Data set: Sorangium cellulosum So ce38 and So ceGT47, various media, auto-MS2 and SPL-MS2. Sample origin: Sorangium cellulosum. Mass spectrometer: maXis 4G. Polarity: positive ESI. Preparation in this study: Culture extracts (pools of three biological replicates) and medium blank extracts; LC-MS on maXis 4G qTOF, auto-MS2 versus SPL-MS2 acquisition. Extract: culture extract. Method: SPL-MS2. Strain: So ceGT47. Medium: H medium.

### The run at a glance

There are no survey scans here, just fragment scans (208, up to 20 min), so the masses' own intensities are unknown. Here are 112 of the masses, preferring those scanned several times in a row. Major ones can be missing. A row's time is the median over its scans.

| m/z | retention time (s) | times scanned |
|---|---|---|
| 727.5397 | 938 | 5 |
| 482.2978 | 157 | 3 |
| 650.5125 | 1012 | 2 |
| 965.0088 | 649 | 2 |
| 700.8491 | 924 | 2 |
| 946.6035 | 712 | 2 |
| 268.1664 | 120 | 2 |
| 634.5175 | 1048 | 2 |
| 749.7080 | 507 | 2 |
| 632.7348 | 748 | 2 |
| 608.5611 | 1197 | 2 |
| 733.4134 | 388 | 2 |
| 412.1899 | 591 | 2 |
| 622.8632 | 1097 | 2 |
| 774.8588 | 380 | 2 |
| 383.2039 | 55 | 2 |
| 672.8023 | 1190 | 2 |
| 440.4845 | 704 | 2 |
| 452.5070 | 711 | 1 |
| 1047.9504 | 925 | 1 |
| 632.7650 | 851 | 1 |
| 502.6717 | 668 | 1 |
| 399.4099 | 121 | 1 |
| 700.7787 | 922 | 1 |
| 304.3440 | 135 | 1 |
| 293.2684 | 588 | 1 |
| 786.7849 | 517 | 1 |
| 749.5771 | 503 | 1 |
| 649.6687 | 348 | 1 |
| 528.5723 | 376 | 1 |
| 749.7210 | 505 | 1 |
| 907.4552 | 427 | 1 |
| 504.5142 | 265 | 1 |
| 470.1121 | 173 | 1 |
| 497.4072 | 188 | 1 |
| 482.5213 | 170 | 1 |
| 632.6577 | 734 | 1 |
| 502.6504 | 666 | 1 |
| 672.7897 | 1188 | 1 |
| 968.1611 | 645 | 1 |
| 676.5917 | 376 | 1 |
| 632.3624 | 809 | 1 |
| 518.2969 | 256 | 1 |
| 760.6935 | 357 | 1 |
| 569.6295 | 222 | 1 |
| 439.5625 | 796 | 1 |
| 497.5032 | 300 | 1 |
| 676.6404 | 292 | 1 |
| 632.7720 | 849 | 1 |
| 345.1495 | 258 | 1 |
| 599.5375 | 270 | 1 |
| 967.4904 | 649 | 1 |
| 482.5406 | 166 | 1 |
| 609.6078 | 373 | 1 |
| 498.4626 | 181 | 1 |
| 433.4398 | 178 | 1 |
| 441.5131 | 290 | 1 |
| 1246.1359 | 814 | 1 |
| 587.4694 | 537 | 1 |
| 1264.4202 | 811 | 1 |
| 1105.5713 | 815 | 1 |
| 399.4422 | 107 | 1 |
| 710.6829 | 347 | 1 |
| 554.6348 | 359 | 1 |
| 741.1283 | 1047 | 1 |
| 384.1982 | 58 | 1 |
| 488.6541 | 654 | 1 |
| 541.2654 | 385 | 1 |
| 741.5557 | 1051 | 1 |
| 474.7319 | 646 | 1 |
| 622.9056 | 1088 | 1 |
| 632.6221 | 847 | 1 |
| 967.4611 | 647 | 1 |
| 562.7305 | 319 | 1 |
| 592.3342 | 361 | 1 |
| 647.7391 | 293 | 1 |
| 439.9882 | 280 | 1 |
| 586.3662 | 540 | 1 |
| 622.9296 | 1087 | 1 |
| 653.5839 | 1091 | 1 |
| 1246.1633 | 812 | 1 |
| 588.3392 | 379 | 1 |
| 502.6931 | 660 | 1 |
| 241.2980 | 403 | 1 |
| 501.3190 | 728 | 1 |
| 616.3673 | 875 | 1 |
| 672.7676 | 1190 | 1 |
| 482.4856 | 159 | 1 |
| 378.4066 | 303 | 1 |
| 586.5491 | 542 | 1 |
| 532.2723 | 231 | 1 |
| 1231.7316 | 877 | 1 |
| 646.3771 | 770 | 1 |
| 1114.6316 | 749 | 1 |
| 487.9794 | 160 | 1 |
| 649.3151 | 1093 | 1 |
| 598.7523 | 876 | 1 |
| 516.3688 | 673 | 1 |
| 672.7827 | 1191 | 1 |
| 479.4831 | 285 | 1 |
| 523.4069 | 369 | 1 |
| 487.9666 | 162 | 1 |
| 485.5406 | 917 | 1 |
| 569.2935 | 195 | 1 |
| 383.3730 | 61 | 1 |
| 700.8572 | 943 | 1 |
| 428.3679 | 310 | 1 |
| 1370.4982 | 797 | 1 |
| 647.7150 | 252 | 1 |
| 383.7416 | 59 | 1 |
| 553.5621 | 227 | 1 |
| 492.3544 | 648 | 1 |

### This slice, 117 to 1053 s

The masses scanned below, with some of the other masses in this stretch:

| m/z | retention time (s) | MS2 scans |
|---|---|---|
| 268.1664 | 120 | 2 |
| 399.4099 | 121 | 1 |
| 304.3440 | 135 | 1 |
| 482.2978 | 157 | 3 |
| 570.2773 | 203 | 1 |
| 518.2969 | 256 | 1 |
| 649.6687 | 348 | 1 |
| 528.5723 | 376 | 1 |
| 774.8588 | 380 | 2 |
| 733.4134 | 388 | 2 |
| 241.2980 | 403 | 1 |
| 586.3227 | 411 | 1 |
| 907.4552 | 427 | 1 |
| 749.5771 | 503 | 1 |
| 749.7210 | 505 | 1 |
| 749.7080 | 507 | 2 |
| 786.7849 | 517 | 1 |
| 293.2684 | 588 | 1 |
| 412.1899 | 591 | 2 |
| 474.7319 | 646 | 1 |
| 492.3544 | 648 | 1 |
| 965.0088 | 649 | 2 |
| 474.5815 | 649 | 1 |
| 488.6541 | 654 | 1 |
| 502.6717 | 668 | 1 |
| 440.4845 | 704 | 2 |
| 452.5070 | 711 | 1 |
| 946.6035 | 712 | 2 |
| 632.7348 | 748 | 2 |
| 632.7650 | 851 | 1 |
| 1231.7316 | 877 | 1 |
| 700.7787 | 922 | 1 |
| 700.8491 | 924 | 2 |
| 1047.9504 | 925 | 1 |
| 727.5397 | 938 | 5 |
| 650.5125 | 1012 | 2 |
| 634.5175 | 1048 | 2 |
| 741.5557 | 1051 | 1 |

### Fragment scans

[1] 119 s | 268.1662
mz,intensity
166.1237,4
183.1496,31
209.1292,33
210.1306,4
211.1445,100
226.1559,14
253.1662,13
Neutral losses: C2H2O to 226.1559. Ranked ion formulas (unconfirmed): C13H22N3O3+, score 0.10.

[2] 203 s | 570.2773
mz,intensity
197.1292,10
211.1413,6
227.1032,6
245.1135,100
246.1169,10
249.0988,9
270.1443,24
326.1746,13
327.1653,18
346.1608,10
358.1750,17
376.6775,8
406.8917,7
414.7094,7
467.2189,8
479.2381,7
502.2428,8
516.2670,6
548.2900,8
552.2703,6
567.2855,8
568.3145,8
Ranked ion formulas (unconfirmed): C28H45NO9P+, score 0.23.

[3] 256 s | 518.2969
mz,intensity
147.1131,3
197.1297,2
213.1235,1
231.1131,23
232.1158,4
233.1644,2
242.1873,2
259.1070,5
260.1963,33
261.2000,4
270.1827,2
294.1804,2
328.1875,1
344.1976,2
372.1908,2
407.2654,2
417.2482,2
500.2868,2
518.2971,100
Likely formula C26H39N5O6 ([M+H]+, ion C26H40N5O6+). (p = 0.85). Likely class: Polypeptides.
Peaks: 147.1131: C6H15N2O2+; 197.1297: C10H17N2O2+; 213.1235: C10H17N2O3+; 231.1131: C13H15N2O2+; 233.1644: C14H21N2O+; 242.1873: C12H24N3O2+; 259.1070: C14H15N2O3+; 260.1963: C12H26N3O3+; 294.1804: C15H24N3O3+; 328.1875: C15H26N3O5+; 344.1976: C19H26N3O3+; 372.1908: C20H26N3O4+; 407.2654: C21H35N4O4+; 417.2482: C22H33N4O4+; 500.2868: C26H38N5O5+ (loss of H2O); 518.2971: C26H40N5O6+ (precursor)
Chance of each structure for C26H39N5O6 [M+H]+: 11% CC(C)CC(NC(=O)C(Cc1ccccc1)NC(=O)C1CCC(=O)N1)C(=O)NC(CCCCN)C(=O)O (in silico); 89% something else

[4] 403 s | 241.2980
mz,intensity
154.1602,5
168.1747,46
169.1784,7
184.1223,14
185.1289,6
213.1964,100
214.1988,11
Unknown.

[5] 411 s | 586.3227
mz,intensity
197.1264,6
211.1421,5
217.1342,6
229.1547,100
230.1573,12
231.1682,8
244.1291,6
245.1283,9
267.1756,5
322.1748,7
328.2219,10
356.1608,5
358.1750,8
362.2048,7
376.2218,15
Best ion formula, uncertain: C30H44N5O7+. (p = 0.74).
Peaks: 217.1342: C13H17N2O+; 229.1547: C11H21N2O3+; 244.1291: C10H18N3O4+; 245.1283: C14H17N2O2+; 267.1756: C19H23O+; 322.1748: C16H24N3O4+; 328.2219: C16H30N3O4+; 356.1608: C19H22N3O4+; 358.1750: C19H24N3O4+; 376.2218: C20H30N3O4+

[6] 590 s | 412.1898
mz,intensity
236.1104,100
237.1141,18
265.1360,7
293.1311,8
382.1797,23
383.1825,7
Likely Lipothiazole D, CC(C)CCCCCc1nc(C=CC(=O)NCC(=O)NC(CO)C(=O)O)cs1 or a close isomer (C19H29N3O5S, [M+H]+). (p = 0.76).
Peaks: 236.1104: C13H18NOS+; 265.1360: C14H21N2OS+; 293.1311: C15H21N2O2S+; 382.1797: C18H28N3O4S+ (loss of CH2O)

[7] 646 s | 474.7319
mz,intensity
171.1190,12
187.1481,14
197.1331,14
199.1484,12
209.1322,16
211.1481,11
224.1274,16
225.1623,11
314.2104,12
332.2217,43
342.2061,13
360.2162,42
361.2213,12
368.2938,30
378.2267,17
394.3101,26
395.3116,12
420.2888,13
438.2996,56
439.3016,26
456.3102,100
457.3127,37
Unassigned.

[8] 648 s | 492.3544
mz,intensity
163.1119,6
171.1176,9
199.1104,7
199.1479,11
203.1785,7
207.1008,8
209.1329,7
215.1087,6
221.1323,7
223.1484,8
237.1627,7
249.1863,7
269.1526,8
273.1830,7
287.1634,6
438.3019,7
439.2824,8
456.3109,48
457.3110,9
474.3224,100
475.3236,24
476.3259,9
Low-mass fragments fit 171.1176 C13H15+.

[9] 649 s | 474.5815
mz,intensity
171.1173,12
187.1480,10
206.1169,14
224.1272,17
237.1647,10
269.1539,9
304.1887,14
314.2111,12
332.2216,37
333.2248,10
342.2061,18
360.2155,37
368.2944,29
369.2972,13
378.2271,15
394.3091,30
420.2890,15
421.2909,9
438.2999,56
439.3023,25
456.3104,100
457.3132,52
Low-mass fragments fit 171.1173 C13H15+.

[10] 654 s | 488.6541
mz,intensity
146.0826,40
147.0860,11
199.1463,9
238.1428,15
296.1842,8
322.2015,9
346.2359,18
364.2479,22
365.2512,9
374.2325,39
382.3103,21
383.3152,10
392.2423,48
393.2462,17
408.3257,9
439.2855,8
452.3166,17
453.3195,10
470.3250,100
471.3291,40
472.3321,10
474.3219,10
Unknown.

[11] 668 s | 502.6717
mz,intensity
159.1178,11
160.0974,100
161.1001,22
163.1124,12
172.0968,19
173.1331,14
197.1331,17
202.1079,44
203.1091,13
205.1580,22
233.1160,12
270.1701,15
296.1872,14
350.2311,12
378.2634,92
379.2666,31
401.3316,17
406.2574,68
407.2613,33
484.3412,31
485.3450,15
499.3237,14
Low-mass fragments fit 173.1331 C13H17+, 163.1124 C11H15O+, 160.0974 C7H14NO3+, 159.1178 C12H15+.

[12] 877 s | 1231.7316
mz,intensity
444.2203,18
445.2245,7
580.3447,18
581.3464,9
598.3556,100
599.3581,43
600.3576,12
Best ion formula, uncertain: C70H107N2O12S2+. This ion alone may not settle the call. Some main peaks are unassigned, so the spectrum may be mixed.

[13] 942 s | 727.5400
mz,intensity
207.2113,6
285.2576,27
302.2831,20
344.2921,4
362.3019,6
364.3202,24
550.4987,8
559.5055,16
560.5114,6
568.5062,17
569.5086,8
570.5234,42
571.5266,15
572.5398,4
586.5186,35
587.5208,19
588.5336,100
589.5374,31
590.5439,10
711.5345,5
Likely formula C40H75N2O7P ([M+H]+, ion C40H76N2O7P+). (p = 0.74).
Peaks: 207.2113: C15H27+; 285.2576: C21H33+; 302.2831: C21H36N+; 364.3202: C23H42NO2+; 568.5062: C38H66NO2+; 570.5234: C38H68NO2+; 572.5398: C38H70NO2+; 586.5186: C38H68NO3+; 588.5336: C38H70NO3+

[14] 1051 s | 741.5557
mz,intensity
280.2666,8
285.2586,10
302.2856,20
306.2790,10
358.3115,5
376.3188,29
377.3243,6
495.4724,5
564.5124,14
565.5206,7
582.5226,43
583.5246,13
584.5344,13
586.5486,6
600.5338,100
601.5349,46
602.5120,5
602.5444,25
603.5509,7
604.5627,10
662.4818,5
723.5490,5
Best ion formula, uncertain: C41H78N2O7P+. (p = 0.61).
Peaks: 285.2586: C21H33+; 302.2856: C21H36N+; 306.2790: C20H36NO+; 358.3115: C24H40NO+; 376.3188: C24H42NO2+; 582.5226: C39H68NO2+; 600.5338: C39H70NO3+; 602.5120: C38H68NO4+; 604.5627: C39H74NO3+

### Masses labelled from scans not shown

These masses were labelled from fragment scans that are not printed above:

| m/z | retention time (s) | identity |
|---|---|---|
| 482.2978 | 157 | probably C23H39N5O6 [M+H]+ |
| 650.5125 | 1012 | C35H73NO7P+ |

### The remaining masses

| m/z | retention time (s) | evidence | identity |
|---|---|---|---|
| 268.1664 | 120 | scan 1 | not assigned |
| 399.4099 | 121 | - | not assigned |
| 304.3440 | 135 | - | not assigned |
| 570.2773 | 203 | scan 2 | not assigned |
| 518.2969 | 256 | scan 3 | probably C26H39N5O6 [M+H]+ |
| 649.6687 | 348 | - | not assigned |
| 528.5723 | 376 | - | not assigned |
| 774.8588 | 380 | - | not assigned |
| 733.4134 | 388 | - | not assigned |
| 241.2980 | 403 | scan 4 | not assigned |
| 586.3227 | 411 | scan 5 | tentatively C30H44N5O7+ |
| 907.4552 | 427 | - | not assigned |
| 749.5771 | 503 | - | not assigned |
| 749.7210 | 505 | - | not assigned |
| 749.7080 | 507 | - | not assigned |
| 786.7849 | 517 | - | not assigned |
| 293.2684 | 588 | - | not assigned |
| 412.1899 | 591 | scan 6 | likely Lipothiazole D or an isomer, C19H29N3O5S [M+H]+ |
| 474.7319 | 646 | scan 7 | not assigned |
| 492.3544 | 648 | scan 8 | not assigned |
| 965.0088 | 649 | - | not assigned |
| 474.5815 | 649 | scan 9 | not assigned |
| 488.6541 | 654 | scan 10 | not assigned |
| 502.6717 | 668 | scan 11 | not assigned |
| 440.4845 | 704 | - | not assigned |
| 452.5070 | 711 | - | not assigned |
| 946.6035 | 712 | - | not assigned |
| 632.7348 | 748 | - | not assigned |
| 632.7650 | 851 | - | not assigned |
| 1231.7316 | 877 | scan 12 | tentatively C70H107N2O12S2+ (the spectrum may be mixed) |
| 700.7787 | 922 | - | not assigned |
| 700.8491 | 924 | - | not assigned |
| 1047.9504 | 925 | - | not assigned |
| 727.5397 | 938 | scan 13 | probably C40H75N2O7P [M+H]+ |
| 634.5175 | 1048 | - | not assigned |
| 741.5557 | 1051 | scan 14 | tentatively C41H78N2O7P+ |